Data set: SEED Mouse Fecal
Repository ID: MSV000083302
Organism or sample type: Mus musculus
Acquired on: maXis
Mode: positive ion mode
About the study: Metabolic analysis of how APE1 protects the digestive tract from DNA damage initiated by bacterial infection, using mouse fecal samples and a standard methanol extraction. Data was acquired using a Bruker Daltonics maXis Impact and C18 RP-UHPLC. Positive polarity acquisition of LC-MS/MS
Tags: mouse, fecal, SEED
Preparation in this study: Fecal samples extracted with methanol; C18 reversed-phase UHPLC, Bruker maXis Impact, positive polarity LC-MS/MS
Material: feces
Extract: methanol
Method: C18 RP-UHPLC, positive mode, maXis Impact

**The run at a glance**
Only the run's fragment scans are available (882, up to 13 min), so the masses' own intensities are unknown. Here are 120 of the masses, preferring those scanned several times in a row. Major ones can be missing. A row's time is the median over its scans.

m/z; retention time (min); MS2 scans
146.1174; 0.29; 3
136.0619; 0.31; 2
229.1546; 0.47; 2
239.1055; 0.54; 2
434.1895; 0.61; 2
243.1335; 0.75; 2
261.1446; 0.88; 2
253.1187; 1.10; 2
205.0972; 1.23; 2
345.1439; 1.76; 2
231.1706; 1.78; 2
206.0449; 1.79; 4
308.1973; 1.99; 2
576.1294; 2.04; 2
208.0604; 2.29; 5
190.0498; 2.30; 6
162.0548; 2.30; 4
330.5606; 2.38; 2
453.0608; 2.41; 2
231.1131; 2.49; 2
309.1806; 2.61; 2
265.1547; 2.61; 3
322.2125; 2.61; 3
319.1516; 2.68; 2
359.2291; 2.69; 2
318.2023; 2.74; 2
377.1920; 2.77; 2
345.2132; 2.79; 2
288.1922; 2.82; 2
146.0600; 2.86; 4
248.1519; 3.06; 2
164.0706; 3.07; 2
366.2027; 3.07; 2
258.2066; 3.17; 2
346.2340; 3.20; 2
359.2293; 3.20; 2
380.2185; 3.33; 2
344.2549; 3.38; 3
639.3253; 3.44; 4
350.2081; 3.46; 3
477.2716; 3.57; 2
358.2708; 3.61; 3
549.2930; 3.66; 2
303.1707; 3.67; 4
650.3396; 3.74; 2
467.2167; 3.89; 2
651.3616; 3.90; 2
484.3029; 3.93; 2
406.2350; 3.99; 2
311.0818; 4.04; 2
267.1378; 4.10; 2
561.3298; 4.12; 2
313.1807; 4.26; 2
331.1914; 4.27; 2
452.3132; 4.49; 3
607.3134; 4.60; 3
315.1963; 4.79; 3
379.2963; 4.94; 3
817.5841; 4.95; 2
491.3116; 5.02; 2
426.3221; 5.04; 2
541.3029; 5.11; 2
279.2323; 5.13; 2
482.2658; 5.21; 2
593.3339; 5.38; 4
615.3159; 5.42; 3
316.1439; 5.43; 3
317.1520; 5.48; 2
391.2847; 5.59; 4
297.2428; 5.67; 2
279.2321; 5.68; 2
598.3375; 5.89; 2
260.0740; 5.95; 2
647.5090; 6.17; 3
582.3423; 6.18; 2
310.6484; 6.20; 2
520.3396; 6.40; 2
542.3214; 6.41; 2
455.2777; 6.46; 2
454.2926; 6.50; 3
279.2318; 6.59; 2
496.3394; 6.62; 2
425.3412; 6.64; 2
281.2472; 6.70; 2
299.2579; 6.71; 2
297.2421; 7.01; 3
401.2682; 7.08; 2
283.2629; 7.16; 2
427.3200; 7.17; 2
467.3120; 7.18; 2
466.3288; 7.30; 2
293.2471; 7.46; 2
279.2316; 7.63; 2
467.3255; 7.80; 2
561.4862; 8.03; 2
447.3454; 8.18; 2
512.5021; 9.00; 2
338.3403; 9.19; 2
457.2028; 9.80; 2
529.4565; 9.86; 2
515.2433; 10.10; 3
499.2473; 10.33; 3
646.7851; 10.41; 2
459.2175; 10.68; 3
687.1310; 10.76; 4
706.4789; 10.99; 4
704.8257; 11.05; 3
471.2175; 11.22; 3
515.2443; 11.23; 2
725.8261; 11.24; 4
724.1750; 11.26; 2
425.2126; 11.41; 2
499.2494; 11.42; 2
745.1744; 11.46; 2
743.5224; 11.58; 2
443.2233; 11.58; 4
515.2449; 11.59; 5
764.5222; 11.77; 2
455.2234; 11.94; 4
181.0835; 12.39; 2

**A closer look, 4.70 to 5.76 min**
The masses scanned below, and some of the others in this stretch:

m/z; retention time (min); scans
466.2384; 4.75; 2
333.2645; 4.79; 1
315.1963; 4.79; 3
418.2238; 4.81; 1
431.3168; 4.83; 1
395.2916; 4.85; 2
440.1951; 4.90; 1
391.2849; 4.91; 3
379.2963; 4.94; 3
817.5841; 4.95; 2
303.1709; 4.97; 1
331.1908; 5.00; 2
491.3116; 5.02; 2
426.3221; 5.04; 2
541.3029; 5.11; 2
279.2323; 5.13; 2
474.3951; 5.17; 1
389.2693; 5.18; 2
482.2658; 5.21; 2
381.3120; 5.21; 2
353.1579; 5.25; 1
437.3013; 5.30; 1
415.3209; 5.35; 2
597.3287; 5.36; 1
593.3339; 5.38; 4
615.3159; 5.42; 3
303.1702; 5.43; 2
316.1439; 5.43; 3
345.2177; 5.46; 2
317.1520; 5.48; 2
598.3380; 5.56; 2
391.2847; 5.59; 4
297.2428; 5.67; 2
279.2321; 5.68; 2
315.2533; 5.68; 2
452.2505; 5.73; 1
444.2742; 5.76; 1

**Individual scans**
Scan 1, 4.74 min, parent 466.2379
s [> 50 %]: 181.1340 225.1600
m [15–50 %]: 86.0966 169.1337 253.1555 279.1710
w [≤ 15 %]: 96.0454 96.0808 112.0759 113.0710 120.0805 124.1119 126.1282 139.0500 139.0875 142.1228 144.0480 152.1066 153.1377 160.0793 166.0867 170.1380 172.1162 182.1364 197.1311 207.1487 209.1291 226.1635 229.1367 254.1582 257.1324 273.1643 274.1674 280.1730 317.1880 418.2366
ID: C23H36N3O5S+; most likely C23H35N3O5S as [M+H]+. No structure assigned.
Peak formulas, by exact mass: m/z 86.0966 C5H12N+ | m/z 112.0759 C6H10NO+ | m/z 113.0710 C5H9N2O+ | m/z 124.1119 C8H14N+ | m/z 126.1282 C8H16N+ | m/z 139.0875 C7H11N2O+ | m/z 160.0793 C7H14NOS+ | m/z 166.0867 C9H12NO2+ | m/z 169.1337 C9H17N2O+ | m/z 172.1162 C9H18NS+ | m/z 181.1340 C10H17N2O+ | m/z 209.1291 C11H17N2O2+ | m/z 225.1600 C12H21N2O2+ | m/z 253.1555 C13H21N2O3+ | m/z 279.1710 C15H23N2O3+ | m/z 317.1880 C15H29N2O3S+

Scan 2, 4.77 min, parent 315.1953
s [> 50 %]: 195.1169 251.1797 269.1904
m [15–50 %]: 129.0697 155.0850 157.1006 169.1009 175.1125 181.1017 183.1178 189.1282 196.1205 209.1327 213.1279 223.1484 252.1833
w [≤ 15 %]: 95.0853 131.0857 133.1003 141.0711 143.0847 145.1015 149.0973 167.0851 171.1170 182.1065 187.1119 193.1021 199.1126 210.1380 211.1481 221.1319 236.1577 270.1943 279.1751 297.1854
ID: The ion is C20H27O3+. Class: Prenol lipids.
Peak formulas, by exact mass: m/z 95.0853 C7H11+ | m/z 129.0697 C10H9+ | m/z 131.0857 C10H11+ | m/z 133.1003 C10H13+ | m/z 143.0847 C11H11+ | m/z 145.1015 C11H13+ | m/z 155.0850 C12H11+ | m/z 157.1006 C12H13+ | m/z 167.0851 C13H11+ | m/z 169.1009 C13H13+ | m/z 171.1170 C13H15+ | m/z 175.1125 C12H15O+ | m/z 181.1017 C14H13+ | m/z 187.1119 C13H15O+ | m/z 189.1282 C13H17O+ | m/z 195.1169 C15H15+ | m/z 199.1126 C14H15O+ | m/z 209.1327 C16H17+ | m/z 211.1481 C16H19+ | m/z 213.1279 C15H17O+ | m/z 221.1319 C17H17+ | m/z 223.1484 C17H19+ | m/z 251.1797 C19H23+ | m/z 269.1904 C19H25O+ | m/z 279.1751 C20H23O+ | m/z 297.1854 C20H25O2+

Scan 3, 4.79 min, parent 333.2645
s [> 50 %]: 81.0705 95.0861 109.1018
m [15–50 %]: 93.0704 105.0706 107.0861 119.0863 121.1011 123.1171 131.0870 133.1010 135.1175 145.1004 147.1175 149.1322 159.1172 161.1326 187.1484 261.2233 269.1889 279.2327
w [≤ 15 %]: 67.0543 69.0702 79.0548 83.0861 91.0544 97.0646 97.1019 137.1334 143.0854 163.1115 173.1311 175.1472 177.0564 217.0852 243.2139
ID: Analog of 13,14-dihydro Prostaglandin F1-alpha (CCCCCC(O)CCC1C(O)CC(O)C1CCCCCCC(=O)O); mass difference -26.0157, -C2H2. 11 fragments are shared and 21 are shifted. Ion C18H37O5+, neutral C18H36O5. The scaffold is a hypothesis.
Peak formulas, by exact mass: m/z 67.0543 C5H7+ | m/z 69.0702 C5H9+ | m/z 79.0548 C6H7+ | m/z 81.0705 C6H9+ | m/z 83.0861 C6H11+ | m/z 91.0544 C7H7+ | m/z 93.0704 C7H9+ | m/z 95.0861 C7H11+ | m/z 97.1019 C7H13+ | m/z 105.0706 C8H9+ | m/z 107.0861 C8H11+ | m/z 109.1018 C8H13+ | m/z 119.0863 C9H11+ | m/z 121.1011 C9H13+ | m/z 123.1171 C9H15+ | m/z 133.1010 C10H13+ | m/z 135.1175 C10H15+ | m/z 137.1334 C10H17+ | m/z 143.0854 C11H11+ | m/z 145.1004 C11H13+ | m/z 147.1175 C11H15+ | m/z 149.1322 C11H17+ | m/z 159.1172 C12H15+ | m/z 161.1326 C12H17+ | m/z 175.1472 C13H19+ | m/z 279.2327 C18H31O2+

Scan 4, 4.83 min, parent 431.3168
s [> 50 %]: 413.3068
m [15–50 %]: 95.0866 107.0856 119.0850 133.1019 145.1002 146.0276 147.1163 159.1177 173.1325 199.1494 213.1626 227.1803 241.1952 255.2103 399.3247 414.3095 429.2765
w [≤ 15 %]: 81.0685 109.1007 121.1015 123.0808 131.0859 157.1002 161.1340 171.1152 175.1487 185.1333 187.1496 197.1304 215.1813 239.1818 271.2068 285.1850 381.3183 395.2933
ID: The ion is C27H43O4+.
Peak formulas, by exact mass: m/z 107.0856 C8H11+ | m/z 109.1007 C8H13+ | m/z 119.0850 C9H11+ | m/z 121.1015 C9H13+ | m/z 123.0808 C8H11O+ | m/z 131.0859 C10H11+ | m/z 133.1019 C10H13+ | m/z 145.1002 C11H13+ | m/z 147.1163 C11H15+ | m/z 157.1002 C12H13+ | m/z 159.1177 C12H15+ | m/z 173.1325 C13H17+ | m/z 175.1487 C13H19+ | m/z 185.1333 C14H17+ | m/z 213.1626 C16H21+ | m/z 227.1803 C17H23+ | m/z 241.1952 C18H25+ | m/z 255.2103 C19H27+ | m/z 271.2068 C19H27O+ | m/z 285.1850 C19H25O2+ | m/z 395.2933 C27H39O2+ | m/z 413.3068 C27H41O3+

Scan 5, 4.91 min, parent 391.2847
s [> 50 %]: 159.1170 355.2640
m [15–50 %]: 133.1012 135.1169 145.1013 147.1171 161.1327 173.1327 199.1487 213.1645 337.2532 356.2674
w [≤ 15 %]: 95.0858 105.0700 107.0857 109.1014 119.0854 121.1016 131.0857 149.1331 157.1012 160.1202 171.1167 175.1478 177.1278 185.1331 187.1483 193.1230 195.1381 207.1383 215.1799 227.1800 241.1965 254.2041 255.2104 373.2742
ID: C24H39O4+; most likely C24H38O4 as [M+H]+. No structure assigned.
Peak formulas, by exact mass: m/z 95.0858 C7H11+ | m/z 105.0700 C8H9+ | m/z 107.0857 C8H11+ | m/z 109.1014 C8H13+ | m/z 119.0854 C9H11+ | m/z 121.1016 C9H13+ | m/z 131.0857 C10H11+ | m/z 133.1012 C10H13+ | m/z 135.1169 C10H15+ | m/z 145.1013 C11H13+ | m/z 147.1171 C11H15+ | m/z 149.1331 C11H17+ | m/z 157.1012 C12H13+ | m/z 159.1170 C12H15+ | m/z 161.1327 C12H17+ | m/z 171.1167 C13H15+ | m/z 173.1327 C13H17+ | m/z 175.1478 C13H19+ | m/z 177.1278 C12H17O+ | m/z 185.1331 C14H17+ | m/z 187.1483 C14H19+ | m/z 193.1230 C12H17O2+ | m/z 195.1381 C12H19O2+ | m/z 199.1487 C15H19+ | m/z 207.1383 C13H19O2+ | m/z 213.1645 C16H21+ | m/z 215.1799 C16H23+ | m/z 227.1800 C17H23+ | m/z 254.2041 C19H26+• | m/z 255.2104 C19H27+ | m/z 337.2532 C24H33O+ | m/z 355.2640 C24H35O2+ | m/z 373.2742 C24H37O3+
Structure candidates, most likely first: CC(CCC(=O)O)C1CCC2C3CC(=O)C4CC(O)CCC4(C)C3CCC12C as [M+H]+ 0.16 | 3beta,7beta-Dihydroxychol-5-en-24-oic Acid, CC(CCC(=O)O)C1CCC2C3C(O)C=C4CC(O)CCC4(C)C3CCC12C as [M+H]+ 0.06 | Muricholic acid, CC(CCC(=O)O)C1CCC2C3C(O)C(O)C4CC(O)CCC4(C)C3CCC12C as [M+H-H2O]+ 0.04 | 12alpha-hydroxy-3-oxo-5beta-cholan-24-oate, CC(CCC(=O)O)C1CCC2C3CCC4CC(=O)CCC4(C)C3CC(O)C12C as [M+H]+ 0.04 | none of these 0.70

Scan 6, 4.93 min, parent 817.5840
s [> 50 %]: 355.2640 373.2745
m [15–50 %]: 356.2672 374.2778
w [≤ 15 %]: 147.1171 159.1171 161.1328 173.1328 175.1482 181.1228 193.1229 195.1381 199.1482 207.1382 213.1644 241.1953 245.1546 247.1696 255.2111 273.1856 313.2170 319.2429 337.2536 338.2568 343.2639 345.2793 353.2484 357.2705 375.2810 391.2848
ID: The ion is C48H81O10+.
Peak formulas, by exact mass: m/z 159.1171 C12H15+ | m/z 337.2536 C24H33O+ | m/z 355.2640 C24H35O2+ | m/z 373.2745 C24H37O3+

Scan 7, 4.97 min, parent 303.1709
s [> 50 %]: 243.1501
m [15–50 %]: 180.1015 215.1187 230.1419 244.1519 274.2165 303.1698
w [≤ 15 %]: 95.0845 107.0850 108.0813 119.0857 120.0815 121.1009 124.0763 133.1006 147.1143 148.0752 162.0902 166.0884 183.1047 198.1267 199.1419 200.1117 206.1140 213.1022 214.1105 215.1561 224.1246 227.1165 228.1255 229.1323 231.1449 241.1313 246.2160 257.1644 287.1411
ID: C17H23N2O3+; most likely C17H22N2O3 as [M+H]+. No structure assigned.
Peak formulas, by exact mass: m/z 95.0845 C7H11+ | m/z 107.0850 C8H11+ | m/z 108.0813 C7H10N+ | m/z 119.0857 C9H11+ | m/z 120.0815 C8H10N+ | m/z 121.1009 C9H13+ | m/z 124.0763 C7H10NO+ | m/z 133.1006 C10H13+ | m/z 148.0752 C9H10NO+ | m/z 180.1015 C10H14NO2+ | m/z 198.1267 C14H16N+ | m/z 213.1022 C13H13N2O+ | m/z 215.1187 C13H15N2O+ | m/z 227.1165 C14H15N2O+ | m/z 228.1255 C14H16N2O+• | m/z 229.1323 C14H17N2O+ | m/z 230.1419 C14H18N2O+• | m/z 243.1501 C15H19N2O+ | m/z 257.1644 C16H21N2O+ | m/z 303.1698 C17H23N2O3+ precursor
Structure candidates for C17H22N2O3 [M+H]+, most likely first: CCC1=C(C)C(=O)NC1=Cc1[nH]c(C)c(CCC(=O)O)c1C 0.15 | CCC1=C(CC)C(=Cc2[nH]cc(CCC(=O)O)c2C)NC1=O 0.05 | CCC1=C(C)C(=O)NC1=Cc1cc(C)c(CCCC(=O)O)[nH]1 0.03 | none of these 0.77

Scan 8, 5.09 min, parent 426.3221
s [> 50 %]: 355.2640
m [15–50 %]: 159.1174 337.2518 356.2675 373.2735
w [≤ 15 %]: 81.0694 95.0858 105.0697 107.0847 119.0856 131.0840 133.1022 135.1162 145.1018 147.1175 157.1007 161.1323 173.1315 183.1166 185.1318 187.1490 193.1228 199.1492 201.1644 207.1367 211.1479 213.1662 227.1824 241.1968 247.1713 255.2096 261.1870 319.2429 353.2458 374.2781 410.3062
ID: cholic acid, CC(CCC(=O)O)C1CCC2C3C(O)CC4CC(O)CCC4(C)C3CC(O)C12C or a close isomer (C24H40O5, [M+NH4]+).
Peak formulas, by exact mass: m/z 81.0694 C6H9+ | m/z 95.0858 C7H11+ | m/z 105.0697 C8H9+ | m/z 107.0847 C8H11+ | m/z 119.0856 C9H11+ | m/z 135.1162 C10H15+ | m/z 145.1018 C11H13+ | m/z 147.1175 C11H15+ | m/z 157.1007 C12H13+ | m/z 159.1174 C12H15+ | m/z 161.1323 C12H17+ | m/z 173.1315 C13H17+ | m/z 183.1166 C14H15+ | m/z 185.1318 C14H17+ | m/z 187.1490 C14H19+ | m/z 193.1228 C12H17O2+ | m/z 201.1644 C15H21+ | m/z 207.1367 C13H19O2+ | m/z 211.1479 C16H19+ | m/z 337.2518 C24H33O+ | m/z 355.2640 C24H35O2+ | m/z 373.2735 C24H37O3+
Structure candidates for C24H40O5 [M+NH4]+, most likely first: cholic acid, CC(CCC(=O)O)C1CCC2C3C(O)CC4CC(O)CCC4(C)C3CC(O)C12C 0.45 | Muricholic acid, CC(CCC(=O)O)C1CCC2C3C(O)C(O)C4CC(O)CCC4(C)C3CCC12C 0.10 | CC(CCC(=O)O)C1C(O)CC2C3C(O)CC4CCCCC4(C)C3CC(O)C21C 0.07 | CC(CCC(=O)O)C1CC(O)C2C3CCC4CC(O)CCC4(C)C3C(O)CC12C 0.05 | 1,3,12-Trihydroxycholan-24-oic acid, CC(CCC(=O)O)C1CCC2C3CCC4CC(O)CC(O)C4(C)C3CC(O)C12C 0.04 | none of these 0.29

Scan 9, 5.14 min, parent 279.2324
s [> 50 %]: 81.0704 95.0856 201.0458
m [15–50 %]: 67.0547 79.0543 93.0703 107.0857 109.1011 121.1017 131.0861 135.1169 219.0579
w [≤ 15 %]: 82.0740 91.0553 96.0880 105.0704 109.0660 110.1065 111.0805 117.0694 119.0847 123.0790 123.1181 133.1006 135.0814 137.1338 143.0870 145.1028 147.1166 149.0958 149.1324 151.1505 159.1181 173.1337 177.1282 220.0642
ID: The ion is C18H31O2+. Class: Fatty Acyls.
Peak formulas, by exact mass: m/z 67.0547 C5H7+ | m/z 79.0543 C6H7+ | m/z 81.0704 C6H9+ | m/z 93.0703 C7H9+ | m/z 95.0856 C7H11+ | m/z 105.0704 C8H9+ | m/z 107.0857 C8H11+ | m/z 109.1011 C8H13+ | m/z 111.0805 C7H11O+ | m/z 117.0694 C9H9+ | m/z 119.0847 C9H11+ | m/z 121.1017 C9H13+ | m/z 131.0861 C10H11+ | m/z 133.1006 C10H13+ | m/z 135.1169 C10H15+ | m/z 147.1166 C11H15+ | m/z 149.0958 C10H13O+ | m/z 149.1324 C11H17+ | m/z 177.1282 C12H17O+

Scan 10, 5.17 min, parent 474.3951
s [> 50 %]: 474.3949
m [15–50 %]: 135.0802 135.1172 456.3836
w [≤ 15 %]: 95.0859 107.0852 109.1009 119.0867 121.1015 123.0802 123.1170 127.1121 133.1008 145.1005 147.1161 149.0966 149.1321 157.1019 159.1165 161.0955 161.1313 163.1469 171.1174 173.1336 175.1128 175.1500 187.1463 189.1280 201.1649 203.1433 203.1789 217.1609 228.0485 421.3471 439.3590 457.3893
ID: The ion is C30H52NO3+.
Peak formulas, by exact mass: m/z 95.0859 C7H11+ | m/z 107.0852 C8H11+ | m/z 109.1009 C8H13+ | m/z 121.1015 C9H13+ | m/z 123.0802 C8H11O+ | m/z 123.1170 C9H15+ | m/z 127.1121 C8H15O+ | m/z 133.1008 C10H13+ | m/z 135.0802 C9H11O+ | m/z 135.1172 C10H15+ | m/z 145.1005 C11H13+ | m/z 147.1161 C11H15+ | m/z 149.0966 C10H13O+ | m/z 149.1321 C11H17+ | m/z 157.1019 C12H13+ | m/z 159.1165 C12H15+ | m/z 161.0955 C11H13O+ | m/z 171.1174 C13H15+ | m/z 189.1280 C13H17O+ | m/z 203.1433 C14H19O+ | m/z 203.1789 C15H23+ | m/z 421.3471 C30H45O+ | m/z 439.3590 C30H47O2+ | m/z 456.3836 C30H50NO2+ | m/z 474.3949 C30H52NO3+ precursor

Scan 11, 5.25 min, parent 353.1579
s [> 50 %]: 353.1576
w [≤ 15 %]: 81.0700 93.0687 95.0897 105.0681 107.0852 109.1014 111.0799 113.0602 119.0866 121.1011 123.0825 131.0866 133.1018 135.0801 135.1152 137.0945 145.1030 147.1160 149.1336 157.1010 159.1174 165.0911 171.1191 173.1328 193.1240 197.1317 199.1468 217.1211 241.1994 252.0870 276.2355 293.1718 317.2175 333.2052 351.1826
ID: Ion formula probably C16H26NaO7+. This scan alone may not settle the call.
Peak formulas, by exact mass: m/z 81.0700 C6H9+ | m/z 107.0852 C8H11+ | m/z 109.1014 C8H13+ | m/z 111.0799 C7H11O+ | m/z 113.0602 C6H9O2+ | m/z 121.1011 C9H13+ | m/z 133.1018 C10H13+ | m/z 135.0801 C9H11O+ | m/z 137.0945 C7H14NaO+ | m/z 147.1160 C11H15+ | m/z 157.1010 C12H13+ | m/z 159.1174 C12H15+ | m/z 165.0911 C10H13O2+ | m/z 173.1328 C13H17+ | m/z 197.1317 C15H17+ | m/z 217.1211 C14H17O2+ | m/z 353.1576 C16H26NaO7+ precursor

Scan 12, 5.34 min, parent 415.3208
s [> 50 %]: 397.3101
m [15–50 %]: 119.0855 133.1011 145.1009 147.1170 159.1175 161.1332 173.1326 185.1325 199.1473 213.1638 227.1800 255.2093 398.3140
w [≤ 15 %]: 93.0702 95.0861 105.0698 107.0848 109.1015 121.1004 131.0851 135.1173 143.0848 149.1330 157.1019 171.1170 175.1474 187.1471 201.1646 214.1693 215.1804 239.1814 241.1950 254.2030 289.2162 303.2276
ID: C27H46O5, seen as [M+H-2H2O]+. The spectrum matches trihydroxycholestanoic acid, CC(CCCC(C)C1CCC2C3C(O)CC4CC(O)CCC4(C)C3CC(O)C12C)C(=O)O (MSI level 2).
Peak formulas, by exact mass: m/z 95.0861 C7H11+ | m/z 105.0698 C8H9+ | m/z 107.0848 C8H11+ | m/z 109.1015 C8H13+ | m/z 119.0855 C9H11+ | m/z 121.1004 C9H13+ | m/z 131.0851 C10H11+ | m/z 133.1011 C10H13+ | m/z 135.1173 C10H15+ | m/z 143.0848 C11H11+ | m/z 145.1009 C11H13+ | m/z 147.1170 C11H15+ | m/z 149.1330 C11H17+ | m/z 157.1019 C12H13+ | m/z 159.1175 C12H15+ | m/z 161.1332 C12H17+ | m/z 171.1170 C13H15+ | m/z 173.1326 C13H17+ | m/z 175.1474 C13H19+ | m/z 185.1325 C14H17+ | m/z 187.1471 C14H19+ | m/z 199.1473 C15H19+ | m/z 201.1646 C15H21+ | m/z 213.1638 C16H21+ | m/z 215.1804 C16H23+ | m/z 227.1800 C17H23+ | m/z 241.1950 C18H25+ | m/z 255.2093 C19H27+ | m/z 289.2162 C19H29O2+ | m/z 397.3101 C27H41O2+

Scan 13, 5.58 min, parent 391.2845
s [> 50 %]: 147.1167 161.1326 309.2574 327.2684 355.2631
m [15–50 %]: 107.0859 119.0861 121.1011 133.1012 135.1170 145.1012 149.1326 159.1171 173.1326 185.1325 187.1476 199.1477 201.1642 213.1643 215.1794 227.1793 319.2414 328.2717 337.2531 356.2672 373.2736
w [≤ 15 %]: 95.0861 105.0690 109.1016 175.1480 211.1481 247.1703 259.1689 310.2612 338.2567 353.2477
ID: Level 2: 12-Ketolithocholic acid | C24H38O4 | [M+H]+ | CC(CCC(=O)O)C1CCC2C3CCC4CC(O)CCC4(C)C3CC(=O)C12C.
Peak formulas, by exact mass: m/z 95.0861 C7H11+ | m/z 105.0690 C8H9+ | m/z 107.0859 C8H11+ | m/z 109.1016 C8H13+ | m/z 119.0861 C9H11+ | m/z 121.1011 C9H13+ | m/z 133.1012 C10H13+ | m/z 135.1170 C10H15+ | m/z 145.1012 C11H13+ | m/z 147.1167 C11H15+ | m/z 149.1326 C11H17+ | m/z 159.1171 C12H15+ | m/z 161.1326 C12H17+ | m/z 173.1326 C13H17+ | m/z 175.1480 C13H19+ | m/z 185.1325 C14H17+ | m/z 187.1476 C14H19+ | m/z 199.1477 C15H19+ | m/z 201.1642 C15H21+ | m/z 211.1481 C16H19+ | m/z 213.1643 C16H21+ | m/z 215.1794 C16H23+ | m/z 227.1793 C17H23+ | m/z 247.1703 C16H23O2+ | m/z 259.1689 C17H23O2+ | m/z 309.2574 C23H33+ | m/z 319.2414 C24H31+ | m/z 327.2684 C23H35O+ | m/z 337.2531 C24H33O+ | m/z 355.2631 C24H35O2+ | m/z 373.2736 C24H37O3+

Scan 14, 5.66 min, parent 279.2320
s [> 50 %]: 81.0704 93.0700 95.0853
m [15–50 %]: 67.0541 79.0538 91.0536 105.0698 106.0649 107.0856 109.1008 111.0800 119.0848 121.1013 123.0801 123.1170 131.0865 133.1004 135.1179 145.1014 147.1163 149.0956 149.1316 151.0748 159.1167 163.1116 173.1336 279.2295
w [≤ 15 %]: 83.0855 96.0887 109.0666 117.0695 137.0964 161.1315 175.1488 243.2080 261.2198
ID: The ion is C18H31O2+.
Peak formulas, by exact mass: m/z 67.0541 C5H7+ | m/z 79.0538 C6H7+ | m/z 81.0704 C6H9+ | m/z 83.0855 C6H11+ | m/z 91.0536 C7H7+ | m/z 93.0700 C7H9+ | m/z 95.0853 C7H11+ | m/z 105.0698 C8H9+ | m/z 107.0856 C8H11+ | m/z 109.1008 C8H13+ | m/z 111.0800 C7H11O+ | m/z 117.0695 C9H9+ | m/z 119.0848 C9H11+ | m/z 121.1013 C9H13+ | m/z 123.0801 C8H11O+ | m/z 123.1170 C9H15+ | m/z 133.1004 C10H13+ | m/z 137.0964 C9H13O+ | m/z 145.1014 C11H13+ | m/z 147.1163 C11H15+ | m/z 149.0956 C10H13O+ | m/z 149.1316 C11H17+ | m/z 151.0748 C9H11O2+ | m/z 161.1315 C12H17+ | m/z 163.1116 C11H15O+ | m/z 175.1488 C13H19+ | m/z 261.2198 C18H29O+ | m/z 279.2295 C18H31O2+ precursor

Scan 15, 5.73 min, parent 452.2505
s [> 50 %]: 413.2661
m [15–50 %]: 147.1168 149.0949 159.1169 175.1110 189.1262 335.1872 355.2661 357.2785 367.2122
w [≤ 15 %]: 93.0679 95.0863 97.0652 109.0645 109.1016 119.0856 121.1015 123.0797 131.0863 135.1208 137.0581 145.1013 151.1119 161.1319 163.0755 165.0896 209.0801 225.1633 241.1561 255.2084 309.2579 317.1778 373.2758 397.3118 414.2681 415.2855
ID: Low-mass fragments fit 161.1319 C12H17+, 159.1169 C12H15+, 151.1119 C10H15O+, 147.1168 C11H15+, 145.1013 C11H13+, 131.0863 C10H11+, 121.1015 C9H13+, 119.0856 C9H11+, 109.1016 C8H13+, 97.0652 C6H9O+, 95.0863 C7H11+. No formula scored well. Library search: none.

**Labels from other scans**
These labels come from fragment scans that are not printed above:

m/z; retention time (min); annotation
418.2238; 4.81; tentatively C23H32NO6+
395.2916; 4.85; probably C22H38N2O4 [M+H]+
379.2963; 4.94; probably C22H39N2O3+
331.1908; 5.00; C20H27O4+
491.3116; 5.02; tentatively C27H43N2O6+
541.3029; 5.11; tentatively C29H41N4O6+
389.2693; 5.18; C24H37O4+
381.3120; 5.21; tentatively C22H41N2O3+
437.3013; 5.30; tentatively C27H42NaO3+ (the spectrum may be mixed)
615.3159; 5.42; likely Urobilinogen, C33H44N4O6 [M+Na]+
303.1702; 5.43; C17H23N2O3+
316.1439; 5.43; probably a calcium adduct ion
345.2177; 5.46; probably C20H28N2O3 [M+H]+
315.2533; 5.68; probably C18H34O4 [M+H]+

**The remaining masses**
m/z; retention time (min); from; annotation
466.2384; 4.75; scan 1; probably C23H35N3O5S [M+H]+
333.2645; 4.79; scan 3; C18H37O5+
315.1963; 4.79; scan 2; C20H27O3+
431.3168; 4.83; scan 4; C27H43O4+
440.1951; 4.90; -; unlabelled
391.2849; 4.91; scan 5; probably C24H38O4 [M+H]+
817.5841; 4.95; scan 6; C48H81O10+
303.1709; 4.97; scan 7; probably C17H22N2O3 [M+H]+
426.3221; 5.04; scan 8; cholic acid or an isomer, C24H40O5 [M+NH4]+
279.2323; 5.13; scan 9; C18H31O2+
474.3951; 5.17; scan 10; C30H52NO3+
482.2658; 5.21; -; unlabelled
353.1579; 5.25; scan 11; tentatively C16H26NaO7+
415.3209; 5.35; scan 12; putatively trihydroxycholestanoic acid, C27H46O5 [M+H-2H2O]+
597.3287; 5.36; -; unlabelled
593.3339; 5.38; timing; probably [M+H]+ of the molecule that gives 615.3159 (likely Urobilinogen)
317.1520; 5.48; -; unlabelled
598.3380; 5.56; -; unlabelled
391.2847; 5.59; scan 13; putatively 12-Ketolithocholic acid, C24H38O4 [M+H]+
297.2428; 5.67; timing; probably [M+H-H2O]+ of the molecule that gives 315.2533 (C18H34O4)
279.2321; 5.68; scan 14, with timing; probably [M+H-2H2O]+ of the molecule that gives 315.2533 (C18H34O4)
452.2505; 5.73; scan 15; unlabelled
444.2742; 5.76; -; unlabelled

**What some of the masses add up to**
- At 5.42 min, 2 masses probably come from one molecule, likely Urobilinogen (C33H44N4O6): 615.3159 [M+Na]+ and 593.3339 [M+H]+.
- At 5.68 min, 3 masses probably come from one molecule, C18H34O4: 315.2533 [M+H]+, 297.2428 [M+H-H2O]+ and 279.2321 [M+H-2H2O]+.